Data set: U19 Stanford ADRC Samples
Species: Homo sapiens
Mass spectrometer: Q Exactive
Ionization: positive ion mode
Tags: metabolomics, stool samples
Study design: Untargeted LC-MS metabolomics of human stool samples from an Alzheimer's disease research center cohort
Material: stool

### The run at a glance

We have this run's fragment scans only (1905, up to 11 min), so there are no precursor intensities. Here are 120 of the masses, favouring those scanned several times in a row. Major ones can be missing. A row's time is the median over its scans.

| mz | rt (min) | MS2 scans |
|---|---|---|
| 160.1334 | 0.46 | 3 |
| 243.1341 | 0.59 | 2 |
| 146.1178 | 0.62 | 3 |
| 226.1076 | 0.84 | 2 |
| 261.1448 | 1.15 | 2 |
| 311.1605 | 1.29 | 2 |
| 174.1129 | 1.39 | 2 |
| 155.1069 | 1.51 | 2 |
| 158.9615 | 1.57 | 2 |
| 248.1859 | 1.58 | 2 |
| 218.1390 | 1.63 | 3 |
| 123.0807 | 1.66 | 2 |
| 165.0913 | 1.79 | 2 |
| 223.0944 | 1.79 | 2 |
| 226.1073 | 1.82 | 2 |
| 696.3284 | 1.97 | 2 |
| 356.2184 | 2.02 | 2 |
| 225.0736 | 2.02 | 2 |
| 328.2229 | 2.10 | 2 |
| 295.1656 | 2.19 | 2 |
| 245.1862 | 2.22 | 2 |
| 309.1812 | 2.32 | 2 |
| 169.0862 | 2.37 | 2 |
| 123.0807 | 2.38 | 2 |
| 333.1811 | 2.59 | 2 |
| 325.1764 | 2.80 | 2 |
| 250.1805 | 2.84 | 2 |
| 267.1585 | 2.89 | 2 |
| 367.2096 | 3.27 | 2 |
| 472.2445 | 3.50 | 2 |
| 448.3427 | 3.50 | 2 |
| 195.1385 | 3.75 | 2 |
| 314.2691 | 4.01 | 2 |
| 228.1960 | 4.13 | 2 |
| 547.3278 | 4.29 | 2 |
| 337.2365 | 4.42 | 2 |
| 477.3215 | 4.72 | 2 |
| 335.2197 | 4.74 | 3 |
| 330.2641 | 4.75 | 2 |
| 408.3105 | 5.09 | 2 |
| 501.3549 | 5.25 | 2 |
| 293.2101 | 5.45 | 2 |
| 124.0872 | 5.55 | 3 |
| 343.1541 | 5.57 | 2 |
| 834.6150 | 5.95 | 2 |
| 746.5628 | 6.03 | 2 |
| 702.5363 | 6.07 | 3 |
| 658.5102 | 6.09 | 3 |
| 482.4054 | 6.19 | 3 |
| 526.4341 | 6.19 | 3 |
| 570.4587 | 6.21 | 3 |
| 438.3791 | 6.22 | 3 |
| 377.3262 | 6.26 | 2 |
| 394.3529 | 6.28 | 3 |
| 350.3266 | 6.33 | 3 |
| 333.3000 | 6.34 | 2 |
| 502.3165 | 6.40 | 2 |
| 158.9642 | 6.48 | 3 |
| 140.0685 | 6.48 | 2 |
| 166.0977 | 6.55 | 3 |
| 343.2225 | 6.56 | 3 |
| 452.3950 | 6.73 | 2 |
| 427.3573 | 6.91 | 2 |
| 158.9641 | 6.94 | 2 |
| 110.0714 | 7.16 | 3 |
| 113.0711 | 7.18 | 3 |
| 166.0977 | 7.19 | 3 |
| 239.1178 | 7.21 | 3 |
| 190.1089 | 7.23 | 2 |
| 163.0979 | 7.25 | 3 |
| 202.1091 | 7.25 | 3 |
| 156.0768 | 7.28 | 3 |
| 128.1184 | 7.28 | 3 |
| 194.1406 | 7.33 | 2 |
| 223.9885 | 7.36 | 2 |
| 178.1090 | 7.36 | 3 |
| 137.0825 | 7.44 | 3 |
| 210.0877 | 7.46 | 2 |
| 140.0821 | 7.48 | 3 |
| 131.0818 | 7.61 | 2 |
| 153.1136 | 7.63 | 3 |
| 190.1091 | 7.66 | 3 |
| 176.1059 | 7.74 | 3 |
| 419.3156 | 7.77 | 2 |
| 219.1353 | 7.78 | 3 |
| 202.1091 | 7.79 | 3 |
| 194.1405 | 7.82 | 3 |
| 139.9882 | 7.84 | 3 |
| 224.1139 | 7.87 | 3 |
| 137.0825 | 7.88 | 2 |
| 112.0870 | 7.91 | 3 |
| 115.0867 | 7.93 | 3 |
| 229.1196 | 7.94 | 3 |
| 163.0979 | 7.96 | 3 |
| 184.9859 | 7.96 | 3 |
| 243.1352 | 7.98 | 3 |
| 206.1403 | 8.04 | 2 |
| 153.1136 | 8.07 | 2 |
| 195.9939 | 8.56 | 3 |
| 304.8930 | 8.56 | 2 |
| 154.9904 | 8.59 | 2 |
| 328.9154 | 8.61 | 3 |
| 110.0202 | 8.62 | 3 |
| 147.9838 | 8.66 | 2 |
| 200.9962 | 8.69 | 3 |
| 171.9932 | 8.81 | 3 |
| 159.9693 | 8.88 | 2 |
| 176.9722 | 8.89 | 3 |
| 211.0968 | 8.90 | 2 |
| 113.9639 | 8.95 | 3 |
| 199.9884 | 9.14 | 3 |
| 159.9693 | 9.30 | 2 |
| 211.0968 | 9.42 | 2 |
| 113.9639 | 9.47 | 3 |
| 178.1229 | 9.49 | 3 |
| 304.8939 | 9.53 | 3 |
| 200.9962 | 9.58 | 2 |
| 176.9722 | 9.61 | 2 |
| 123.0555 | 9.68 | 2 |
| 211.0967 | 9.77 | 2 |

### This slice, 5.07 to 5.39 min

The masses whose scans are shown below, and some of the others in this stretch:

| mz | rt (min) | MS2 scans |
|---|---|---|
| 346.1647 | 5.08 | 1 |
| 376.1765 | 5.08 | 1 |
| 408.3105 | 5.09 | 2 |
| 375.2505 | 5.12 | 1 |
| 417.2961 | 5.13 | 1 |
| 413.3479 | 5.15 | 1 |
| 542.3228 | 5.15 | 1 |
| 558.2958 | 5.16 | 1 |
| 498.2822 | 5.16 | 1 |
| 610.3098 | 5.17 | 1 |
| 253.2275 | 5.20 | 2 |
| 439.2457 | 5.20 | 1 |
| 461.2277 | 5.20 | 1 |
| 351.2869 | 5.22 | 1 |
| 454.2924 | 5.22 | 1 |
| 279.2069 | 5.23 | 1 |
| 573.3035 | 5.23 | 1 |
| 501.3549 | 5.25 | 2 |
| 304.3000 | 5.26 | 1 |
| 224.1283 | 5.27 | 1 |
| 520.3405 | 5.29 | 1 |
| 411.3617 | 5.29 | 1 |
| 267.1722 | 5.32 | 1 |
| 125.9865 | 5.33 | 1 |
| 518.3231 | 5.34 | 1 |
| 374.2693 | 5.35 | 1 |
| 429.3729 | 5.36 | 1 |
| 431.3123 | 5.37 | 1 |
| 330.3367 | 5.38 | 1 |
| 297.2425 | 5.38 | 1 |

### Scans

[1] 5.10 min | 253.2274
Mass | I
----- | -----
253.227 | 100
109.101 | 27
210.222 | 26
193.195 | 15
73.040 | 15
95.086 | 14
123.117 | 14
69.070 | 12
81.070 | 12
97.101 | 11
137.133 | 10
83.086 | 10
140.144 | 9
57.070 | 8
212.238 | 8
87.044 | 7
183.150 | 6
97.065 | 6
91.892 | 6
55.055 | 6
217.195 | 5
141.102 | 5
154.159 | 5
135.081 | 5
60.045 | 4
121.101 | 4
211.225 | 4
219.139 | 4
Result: Best ion formula, uncertain: C15H29N2O+.
Assigned peaks:
253.227: C15H29N2O+ (precursor)
210.222: C14H28N+ (loss of HNCO)
193.195: C14H25+ (loss of CH4N2O)
183.150: C10H19N2O+ (loss of C5H10)
154.159: C10H20N+ (loss of C5H9NO)
141.102: C7H13N2O+ (loss of C8H16)
140.144: C9H18N+ (loss of C6H11NO)
137.133: C10H17+ (loss of C5H12N2O)
135.081: C9H11O+
123.117: C9H15+ (loss of C6H14N2O)
121.101: C9H13+ (loss of C6H16N2O)
109.101: C8H13+ (loss of C7H16N2O)
97.101: C7H13+ (loss of C8H16N2O)
97.065: C6H9O+ (loss of C9H20N2)
95.086: C7H11+ (loss of C8H18N2O)
83.086: C6H11+ (loss of C9H18N2O)
81.070: C6H9+ (loss of C9H20N2O)
73.040: C2H5N2O+ (loss of C13H24)
69.070: C5H9+ (loss of C10H20N2O)
60.045: C2H6NO+ (loss of C13H23N)
57.070: C4H9+ (loss of C11H20N2O)
55.055: C4H7+ (loss of C11H22N2O)

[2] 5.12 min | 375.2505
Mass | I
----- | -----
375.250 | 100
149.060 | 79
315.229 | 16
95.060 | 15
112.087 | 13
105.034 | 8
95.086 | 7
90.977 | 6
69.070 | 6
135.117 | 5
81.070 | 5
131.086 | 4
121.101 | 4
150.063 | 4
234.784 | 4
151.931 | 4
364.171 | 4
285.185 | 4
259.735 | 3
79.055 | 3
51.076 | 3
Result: Likely formula C21H36O4 ([M+Na]+, ion C21H36NaO4+).
Assigned peaks:
375.250: C21H36NaO4+ (precursor)
315.229: C19H32NaO2+ (loss of C2H4O2)
149.060: C9H9O2+
135.117: C10H15+
131.086: C10H11+
121.101: C9H13+
105.034: C7H5O+
95.086: C7H11+
81.070: C6H9+
79.055: C6H7+
69.070: C5H9+

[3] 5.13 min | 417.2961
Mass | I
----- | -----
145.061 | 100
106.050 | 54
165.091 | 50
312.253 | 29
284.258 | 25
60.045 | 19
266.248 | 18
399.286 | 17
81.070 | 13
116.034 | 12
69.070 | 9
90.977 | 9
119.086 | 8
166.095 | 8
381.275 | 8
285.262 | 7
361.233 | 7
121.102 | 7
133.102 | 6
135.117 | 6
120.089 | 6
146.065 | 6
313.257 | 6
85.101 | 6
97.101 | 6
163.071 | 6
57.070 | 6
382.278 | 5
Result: Likely formula C21H40N2O6 ([M+H]+, ion C21H41N2O6+). Class: Carboxylic acids and derivatives.
Structure candidates for C21H40N2O6 [M+H]+, most likely first:
CCCCCCCCCCCCCC(O)CC(=O)NCC(=O)NC(CO)C(=O)O (in silico): 15%
CC(C)CCCCCCCCCCC(O)CC(=O)NCC(=O)NC(CO)C(=O)O (in silico): 6%
not listed: 79%
Assigned peaks:
399.286: C21H39N2O5+ (loss of H2O)
381.275: C21H37N2O4+ (loss of 2 H2O)
361.233: C17H33N2O6+ (loss of C4H8)
312.253: C18H34NO3+ (loss of C3H7NO3)
284.258: C17H34NO2+ (loss of C4H7NO4)
266.248: C17H32NO+ (loss of C4H9NO5)
165.091: C10H13O2+
163.071: C5H11N2O4+
145.061: C5H9N2O3+
135.117: C10H15+
133.102: C10H13+
121.102: C9H13+
119.086: C9H11+
116.034: C4H6NO3+
106.050: C3H8NO3+
97.101: C7H13+
85.101: C6H13+
81.070: C6H9+
69.070: C5H9+
60.045: C2H6NO+
57.070: C4H9+

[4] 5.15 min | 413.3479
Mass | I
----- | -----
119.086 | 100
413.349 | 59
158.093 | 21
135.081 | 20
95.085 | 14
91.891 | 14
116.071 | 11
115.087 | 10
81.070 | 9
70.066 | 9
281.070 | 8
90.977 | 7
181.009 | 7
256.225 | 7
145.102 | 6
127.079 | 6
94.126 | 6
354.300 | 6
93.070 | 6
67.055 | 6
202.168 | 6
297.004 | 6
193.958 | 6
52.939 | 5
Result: Tentatively C16:0 N-Acyl Arginine, CCCCCCCCCCCCCCCC(=O)NC(CCCN=C(N)N)C(=O)O or a related isomer (C22H44N4O3, [M+H]+). A better scan would help confirm this.
Structure candidates for C22H44N4O3 [M+H]+, most likely first:
C16:0 N-Acyl Arginine, CCCCCCCCCCCCCCCC(=O)NC(CCCN=C(N)N)C(=O)O: 13%
not listed: 87%
Assigned peaks:
413.349: C22H45N4O3+ (precursor)
354.300: C21H40NO3+ (loss of CH5N3)
158.093: C6H12N3O2+
145.102: C11H13+
135.081: C9H11O+
119.086: C9H11+
116.071: C5H10NO2+
115.087: C5H11N2O+
95.085: C7H11+
93.070: C7H9+
81.070: C6H9+
70.066: C4H8N+
67.055: C5H7+

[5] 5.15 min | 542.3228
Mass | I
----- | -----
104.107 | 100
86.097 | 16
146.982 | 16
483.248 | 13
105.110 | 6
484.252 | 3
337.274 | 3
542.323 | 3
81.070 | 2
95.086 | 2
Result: Likely formula C26H50NO7P ([M+Na]+, ion C26H50NNaO7P+). Class: Glycerophospholipids.
Assigned peaks:
542.323: C26H50NNaO7P+ (precursor)
483.248: C23H41NaO7P+ (loss of C3H9N)
146.982: C2H5NaO4P+
104.107: C5H14NO+
86.097: C5H12N+

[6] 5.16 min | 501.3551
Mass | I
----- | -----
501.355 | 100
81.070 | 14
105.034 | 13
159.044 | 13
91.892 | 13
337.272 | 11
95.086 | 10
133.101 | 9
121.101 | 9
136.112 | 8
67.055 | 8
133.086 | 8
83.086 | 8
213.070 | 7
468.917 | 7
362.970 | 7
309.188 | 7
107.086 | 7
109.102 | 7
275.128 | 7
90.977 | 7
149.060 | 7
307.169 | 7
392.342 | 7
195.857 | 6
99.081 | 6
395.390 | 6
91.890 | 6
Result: Best ion formula, uncertain: C29H50NaO5+. A better scan would help confirm this.
Structure candidates for C29H50O5 [M+Na]+, most likely first:
2-[2-(2-hexadecoxyethoxy)ethoxy]ethyl benzoate, CCCCCCCCCCCCCCCCOCCOCCOCCOC(=O)c1ccccc1: 31%
not listed: 69%
Assigned peaks:
501.355: C29H50NaO5+ (precursor)
337.272: C19H38NaO3+ (loss of C10H12O2)
159.044: C10H7O2+
149.060: C9H9O2+
133.101: C10H13+
121.101: C9H13+
109.102: C8H13+
107.086: C8H11+
105.034: C7H5O+
99.081: C6H11O+
95.086: C7H11+
83.086: C6H11+
81.070: C6H9+
67.055: C5H7+

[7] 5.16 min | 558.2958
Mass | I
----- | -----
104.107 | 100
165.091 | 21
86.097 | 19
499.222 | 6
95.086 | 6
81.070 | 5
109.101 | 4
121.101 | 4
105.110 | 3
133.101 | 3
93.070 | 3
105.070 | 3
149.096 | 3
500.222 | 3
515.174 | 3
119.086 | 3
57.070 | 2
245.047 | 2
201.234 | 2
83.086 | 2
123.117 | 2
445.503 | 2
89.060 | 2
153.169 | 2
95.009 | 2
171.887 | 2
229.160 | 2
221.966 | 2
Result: Elutes with scan 5, and the two masses fit one molecule, C26H50NO7P, as [M+Na]+ there and [M+K]+ here. A weak lead: LPC 18:2, C26H50NO7P, [M+K]+. This ion alone may not settle the call.
Assigned peaks:
499.222: C23H41KO7P+ (loss of C3H9N)
165.091: C10H13O2+
109.101: C8H13+
104.107: C5H14NO+
95.086: C7H11+
86.097: C5H12N+
81.070: C6H9+

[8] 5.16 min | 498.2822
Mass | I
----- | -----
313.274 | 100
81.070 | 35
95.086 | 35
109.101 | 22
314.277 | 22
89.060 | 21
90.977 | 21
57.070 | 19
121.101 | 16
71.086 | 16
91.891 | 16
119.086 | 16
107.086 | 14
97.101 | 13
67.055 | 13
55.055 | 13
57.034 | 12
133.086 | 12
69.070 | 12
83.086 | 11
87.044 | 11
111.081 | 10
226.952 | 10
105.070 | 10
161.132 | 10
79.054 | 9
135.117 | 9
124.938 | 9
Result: Best ion formula, uncertain: C22H45NO9P+.
Assigned peaks:
313.274: C19H37O3+ (loss of C3H8NO6P)
161.132: C12H17+
135.117: C10H15+
133.086: C6H13O3+
121.101: C9H13+
119.086: C9H11+
111.081: C7H11O+
109.101: C8H13+
107.086: C8H11+
105.070: C8H9+
97.101: C7H13+
95.086: C7H11+
89.060: C4H9O2+
87.044: C4H7O2+
83.086: C6H11+
81.070: C6H9+
79.054: C6H7+
71.086: C5H11+
69.070: C5H9+
67.055: C5H7+
57.070: C4H9+
57.034: C3H5O+
55.055: C4H7+

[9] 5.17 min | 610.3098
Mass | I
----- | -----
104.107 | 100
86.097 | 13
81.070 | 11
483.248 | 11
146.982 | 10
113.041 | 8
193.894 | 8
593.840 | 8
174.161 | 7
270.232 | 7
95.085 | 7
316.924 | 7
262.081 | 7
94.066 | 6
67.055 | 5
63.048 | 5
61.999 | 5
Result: By mass alone: 174.161 C8H20N3O+, 104.107 C5H14NO+, 95.085 C7H11+, 86.097 C5H12N+, 81.070 C6H9+, 67.055 C5H7+.

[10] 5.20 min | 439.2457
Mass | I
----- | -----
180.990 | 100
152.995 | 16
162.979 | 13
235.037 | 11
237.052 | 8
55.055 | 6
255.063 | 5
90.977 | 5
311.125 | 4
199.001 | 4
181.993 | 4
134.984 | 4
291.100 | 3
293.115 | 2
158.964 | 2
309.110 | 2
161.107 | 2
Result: Likely formula C20H39O8P ([M+H]+, ion C20H40O8P+).
Structure candidates for C20H39O8P [M+H]+, most likely first:
CCCCOC(=O)C(CC(=O)OCCCCO)P(=O)(OCCCC)OCCCC (in silico): 12%
CCCCOC(=O)C(CC(=O)OCC(O)CC)P(=O)(OCCCC)OCCCC (in silico): 3%
not listed: 85%
Assigned peaks:
311.125: C12H24O7P+ (loss of C8H16O)
255.063: C8H16O7P+ (loss of C12H24O)
237.052: C8H14O6P+
235.037: C8H12O6P+
180.990: C4H6O6P+
162.979: C4H4O5P+
152.995: C3H6O5P+
55.055: C4H7+

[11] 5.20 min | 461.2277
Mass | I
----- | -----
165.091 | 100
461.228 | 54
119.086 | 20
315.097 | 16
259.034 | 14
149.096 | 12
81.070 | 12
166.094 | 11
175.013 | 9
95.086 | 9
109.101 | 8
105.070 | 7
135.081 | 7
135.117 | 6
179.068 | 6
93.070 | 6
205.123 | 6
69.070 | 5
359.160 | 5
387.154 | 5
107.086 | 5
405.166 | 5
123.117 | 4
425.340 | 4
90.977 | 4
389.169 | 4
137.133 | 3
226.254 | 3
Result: Appears at about the same time as scan 10, and the two masses fit one molecule, C20H39O8P, as [M+H]+ there and [M+Na]+ here. The ion is then C20H39NaO8P+.
Assigned peaks:
461.228: C20H39NaO8P+ (precursor)
405.166: C16H31NaO8P+ (loss of C4H8)
389.169: C16H31NaO7P+ (loss of C4H8O)
387.154: C16H29NaO7P+ (loss of C4H10O)
359.160: C15H29NaO6P+ (loss of C5H10O2)
315.097: C12H21NaO6P+ (loss of C8H18O2)
259.034: C8H13NaO6P+
205.123: C13H17O2+
179.068: C8H12NaO3+
175.013: C4H9NaO4P+
165.091: C10H13O2+
149.096: C10H13O+
135.117: C10H15+
135.081: C9H11O+
123.117: C9H15+
119.086: C9H11+
109.101: C8H13+
107.086: C8H11+
105.070: C8H9+
95.086: C7H11+
93.070: C7H9+
81.070: C6H9+
69.070: C5H9+

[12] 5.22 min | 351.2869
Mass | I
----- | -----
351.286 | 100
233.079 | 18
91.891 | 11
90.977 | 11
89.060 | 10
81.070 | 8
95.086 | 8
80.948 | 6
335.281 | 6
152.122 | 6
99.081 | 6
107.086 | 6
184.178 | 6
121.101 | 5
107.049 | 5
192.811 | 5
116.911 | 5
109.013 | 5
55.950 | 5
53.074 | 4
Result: Best ion formula, uncertain: C20H40NaO3+. This ion alone may not settle the call.

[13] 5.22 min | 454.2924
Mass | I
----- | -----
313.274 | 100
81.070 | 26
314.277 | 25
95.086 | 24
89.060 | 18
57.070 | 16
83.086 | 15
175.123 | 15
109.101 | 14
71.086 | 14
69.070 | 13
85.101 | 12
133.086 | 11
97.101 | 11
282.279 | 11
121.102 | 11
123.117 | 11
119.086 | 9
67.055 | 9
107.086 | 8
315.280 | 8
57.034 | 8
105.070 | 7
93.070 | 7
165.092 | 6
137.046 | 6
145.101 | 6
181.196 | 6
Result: lysophosphatidylethanolamine; LPE 16:0; C21H44NO7P; [M+H]+. The spectrum gives chain length, not branching or attachment site.
Assigned peaks:
313.274: C19H37O3+ (loss of C2H8NO4P)
282.279: C18H36NO+ (loss of C3H9O6P)
181.196: C13H25+
165.092: C10H13O2+
145.101: C11H13+
133.086: C6H13O3+
123.117: C9H15+
121.102: C9H13+
119.086: C9H11+
109.101: C8H13+
107.086: C8H11+
105.070: C8H9+
97.101: C7H13+
95.086: C7H11+
93.070: C7H9+
89.060: C4H9O2+
85.101: C6H13+
83.086: C6H11+
81.070: C6H9+
71.086: C5H11+
69.070: C5H9+
67.055: C5H7+
57.070: C4H9+
57.034: C3H5O+

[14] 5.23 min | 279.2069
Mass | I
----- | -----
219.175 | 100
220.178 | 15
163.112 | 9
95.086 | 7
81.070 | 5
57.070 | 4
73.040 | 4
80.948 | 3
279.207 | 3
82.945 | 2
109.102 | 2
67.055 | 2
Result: Likely formula C16H26N2O2 ([M+H]+, ion C16H27N2O2+). Class: Benzene and substituted derivatives.
Assigned peaks:
279.207: C16H27N2O2+ (precursor)
219.175: C15H23O+ (loss of CH4N2O)
163.112: C11H15O+ (loss of C5H12N2O)
95.086: C7H11+ (loss of C9H16N2O2)
81.070: C6H9+ (loss of C10H18N2O2)

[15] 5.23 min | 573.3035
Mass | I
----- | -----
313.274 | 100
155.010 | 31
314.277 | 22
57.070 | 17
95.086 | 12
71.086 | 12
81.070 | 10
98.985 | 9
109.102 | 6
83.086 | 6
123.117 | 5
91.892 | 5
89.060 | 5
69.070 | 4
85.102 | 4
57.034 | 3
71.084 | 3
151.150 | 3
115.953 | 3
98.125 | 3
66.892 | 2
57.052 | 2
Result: Likely the lipid LPI 16:0 (C25H49O12P, [M+H]+).
Assigned peaks:
313.274: C19H37O3+
155.010: C3H8O5P+
123.117: C9H15+
109.102: C8H13+
98.985: H4O4P+
95.086: C7H11+
89.060: C4H9O2+
83.086: C6H11+
81.070: C6H9+
71.086: C5H11+
69.070: C5H9+
57.070: C4H9+

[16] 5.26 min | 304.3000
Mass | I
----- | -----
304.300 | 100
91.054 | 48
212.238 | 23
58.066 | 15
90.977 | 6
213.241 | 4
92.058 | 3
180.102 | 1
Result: [M]+ of C21H38N: Benzododecinium, CCCCCCCCCCCC[N+](C)(C)Cc1ccccc1, or an isomer much like it.
Assigned peaks:
304.300: C21H38N+ (precursor)
212.238: C14H30N+ (loss of C7H8)
91.054: C7H7+
58.066: C3H8N+

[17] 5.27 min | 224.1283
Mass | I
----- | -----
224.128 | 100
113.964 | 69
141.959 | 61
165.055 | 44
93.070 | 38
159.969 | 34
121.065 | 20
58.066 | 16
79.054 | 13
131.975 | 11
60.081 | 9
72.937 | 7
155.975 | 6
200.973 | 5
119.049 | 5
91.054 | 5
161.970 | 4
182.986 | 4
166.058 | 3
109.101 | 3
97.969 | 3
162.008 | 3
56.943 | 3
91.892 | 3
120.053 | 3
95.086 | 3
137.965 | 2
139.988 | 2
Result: Ion formula C12H18NO3+; adduct and structure open. A better scan would help confirm this.

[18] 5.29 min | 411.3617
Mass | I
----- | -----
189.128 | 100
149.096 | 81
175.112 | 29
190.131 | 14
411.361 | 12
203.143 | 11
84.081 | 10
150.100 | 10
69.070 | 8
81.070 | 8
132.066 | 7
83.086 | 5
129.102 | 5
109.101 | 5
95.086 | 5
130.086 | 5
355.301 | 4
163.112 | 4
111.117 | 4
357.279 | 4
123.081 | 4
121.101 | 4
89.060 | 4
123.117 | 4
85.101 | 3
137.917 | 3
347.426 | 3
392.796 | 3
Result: By mass alone: 149.096 C10H13O+, 132.066 C5H10NO3+, 129.102 C6H13N2O+, 109.101 C8H13+, 84.081 C5H10N+, 83.086 C6H11+, 81.070 C6H9+, 69.070 C5H9+.

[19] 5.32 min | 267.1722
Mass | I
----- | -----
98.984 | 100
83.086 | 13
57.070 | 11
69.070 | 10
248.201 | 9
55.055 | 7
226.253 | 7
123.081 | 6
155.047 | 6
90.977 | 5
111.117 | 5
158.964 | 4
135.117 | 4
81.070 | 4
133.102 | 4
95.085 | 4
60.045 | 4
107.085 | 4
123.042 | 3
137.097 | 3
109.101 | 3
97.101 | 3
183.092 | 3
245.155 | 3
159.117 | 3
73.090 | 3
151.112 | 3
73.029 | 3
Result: Likely formula C12H27O4P ([M+H]+, ion C12H28O4P+). Class: Organic phosphoric acids and derivatives.
Assigned peaks:
155.047: C4H12O4P+ (loss of C8H16)
135.117: C10H15+
123.081: C8H11O+
111.117: C8H15+
98.984: H4O4P+ (loss of C12H24)
83.086: C6H11+
69.070: C5H9+
57.070: C4H9+
55.055: C4H7+

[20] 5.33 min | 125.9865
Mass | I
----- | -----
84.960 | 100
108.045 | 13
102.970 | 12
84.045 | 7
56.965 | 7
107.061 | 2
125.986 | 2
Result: Probably not a sample metabolite as such: calcium adduct ion, CaC3H4NO2+.

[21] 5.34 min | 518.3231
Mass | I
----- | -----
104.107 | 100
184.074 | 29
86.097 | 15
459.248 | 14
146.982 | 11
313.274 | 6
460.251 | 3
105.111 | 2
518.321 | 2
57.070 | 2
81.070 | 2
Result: [M+Na]+ of LPC 16:0, C24H50NO7P; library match, given at the level the spectrum supports.
Assigned peaks:
518.321: C24H50NNaO7P+ (precursor)
459.248: C21H41NaO7P+ (loss of C3H9N)
313.274: C19H37O3+
146.982: C2H5NaO4P+
104.107: C5H14NO+
86.097: C5H12N+
81.070: C6H9+
57.070: C4H9+

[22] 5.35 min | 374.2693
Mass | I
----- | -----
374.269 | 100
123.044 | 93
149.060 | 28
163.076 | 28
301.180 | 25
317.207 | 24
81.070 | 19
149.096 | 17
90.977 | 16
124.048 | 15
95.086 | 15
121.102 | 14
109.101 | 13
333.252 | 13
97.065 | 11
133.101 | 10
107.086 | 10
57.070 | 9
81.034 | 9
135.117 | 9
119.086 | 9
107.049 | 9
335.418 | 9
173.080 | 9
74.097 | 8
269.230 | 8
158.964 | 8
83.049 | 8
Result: Ion formula C23H36NO3+; adduct and structure open.
Assigned peaks:
374.269: C23H36NO3+ (precursor)
301.180: C19H25O3+ (loss of C4H11N)
163.076: C10H11O2+
149.096: C10H13O+
149.060: C9H9O2+
135.117: C10H15+
133.101: C10H13+
123.044: C7H7O2+
121.102: C9H13+
119.086: C9H11+
109.101: C8H13+
107.086: C8H11+
107.049: C7H7O+
97.065: C6H9O+
95.086: C7H11+
83.049: C5H7O+
81.070: C6H9+
81.034: C5H5O+
74.097: C4H12N+
57.070: C4H9+

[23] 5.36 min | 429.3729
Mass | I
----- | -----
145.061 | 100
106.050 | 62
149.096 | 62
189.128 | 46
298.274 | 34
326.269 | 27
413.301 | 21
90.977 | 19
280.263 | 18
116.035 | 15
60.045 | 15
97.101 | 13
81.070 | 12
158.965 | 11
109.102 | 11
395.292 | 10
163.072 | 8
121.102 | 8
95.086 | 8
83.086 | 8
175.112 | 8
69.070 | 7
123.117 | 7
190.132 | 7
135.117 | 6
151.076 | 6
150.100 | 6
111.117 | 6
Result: Ion formula C29H49O2+; adduct and structure open. A better scan would help confirm this. Some main peaks are unassigned, so the spectrum may be mixed.

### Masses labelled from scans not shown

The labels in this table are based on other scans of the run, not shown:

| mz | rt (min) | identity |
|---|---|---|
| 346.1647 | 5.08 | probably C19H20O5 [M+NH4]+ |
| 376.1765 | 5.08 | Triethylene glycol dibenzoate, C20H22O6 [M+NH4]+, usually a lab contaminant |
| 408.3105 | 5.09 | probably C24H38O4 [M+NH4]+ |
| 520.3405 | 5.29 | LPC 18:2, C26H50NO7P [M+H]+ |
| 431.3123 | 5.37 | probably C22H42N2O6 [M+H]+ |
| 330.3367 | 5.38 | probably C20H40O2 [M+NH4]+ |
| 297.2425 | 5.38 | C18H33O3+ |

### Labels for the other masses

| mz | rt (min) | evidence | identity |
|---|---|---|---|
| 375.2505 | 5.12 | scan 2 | probably C21H36O4 [M+Na]+ |
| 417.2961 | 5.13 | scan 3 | probably C21H40N2O6 [M+H]+ |
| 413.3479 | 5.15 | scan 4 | tentatively C16:0 N-Acyl Arginine or an isomer, C22H44N4O3 [M+H]+ |
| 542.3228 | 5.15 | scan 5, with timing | probably [M+Na]+ of the molecule that gives 558.2958 (tentatively LPC 18:2) |
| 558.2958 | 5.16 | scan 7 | tentatively LPC 18:2, C26H50NO7P [M+K]+ |
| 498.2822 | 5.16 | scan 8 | tentatively C22H45NO9P+ |
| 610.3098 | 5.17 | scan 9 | unassigned |
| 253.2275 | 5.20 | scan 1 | tentatively C15H29N2O+ |
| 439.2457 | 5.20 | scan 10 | probably C20H39O8P [M+H]+ |
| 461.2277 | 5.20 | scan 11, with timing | probably [M+Na]+ of the molecule that gives 439.2457 (C20H39O8P) |
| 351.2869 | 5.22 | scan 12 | tentatively C20H40NaO3+ |
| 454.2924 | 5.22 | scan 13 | LPE 16:0, C21H44NO7P [M+H]+ |
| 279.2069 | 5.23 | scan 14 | probably C16H26N2O2 [M+H]+ |
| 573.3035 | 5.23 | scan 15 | likely LPI 16:0, C25H49O12P [M+H]+ |
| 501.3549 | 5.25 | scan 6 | tentatively C29H50NaO5+ |
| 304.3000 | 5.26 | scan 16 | Benzododecinium or an isomer, C21H38N [M]+, usually a lab contaminant |
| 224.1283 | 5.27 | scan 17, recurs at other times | probably C12H18NO3+ (perhaps background, or a peak's tail) |
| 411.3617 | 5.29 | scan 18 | unassigned |
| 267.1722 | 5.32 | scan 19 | probably C12H27O4P [M+H]+ |
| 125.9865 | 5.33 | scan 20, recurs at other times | probably a calcium adduct ion (perhaps background, or a peak's tail) |
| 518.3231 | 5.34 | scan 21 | putatively LPC 16:0, C24H50NO7P [M+Na]+ |
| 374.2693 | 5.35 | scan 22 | C23H36NO3+ |
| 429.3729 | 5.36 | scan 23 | probably C29H49O2+ (the spectrum may be mixed) |

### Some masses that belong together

- At 5.16 min, 2 masses probably come from one molecule, tentatively LPC 18:2 (C26H50NO7P): 558.2958 [M+K]+ and 542.3228 [M+Na]+.
- At 5.20 min, 2 masses probably come from one molecule, C20H39O8P: 439.2457 [M+H]+ and 461.2277 [M+Na]+.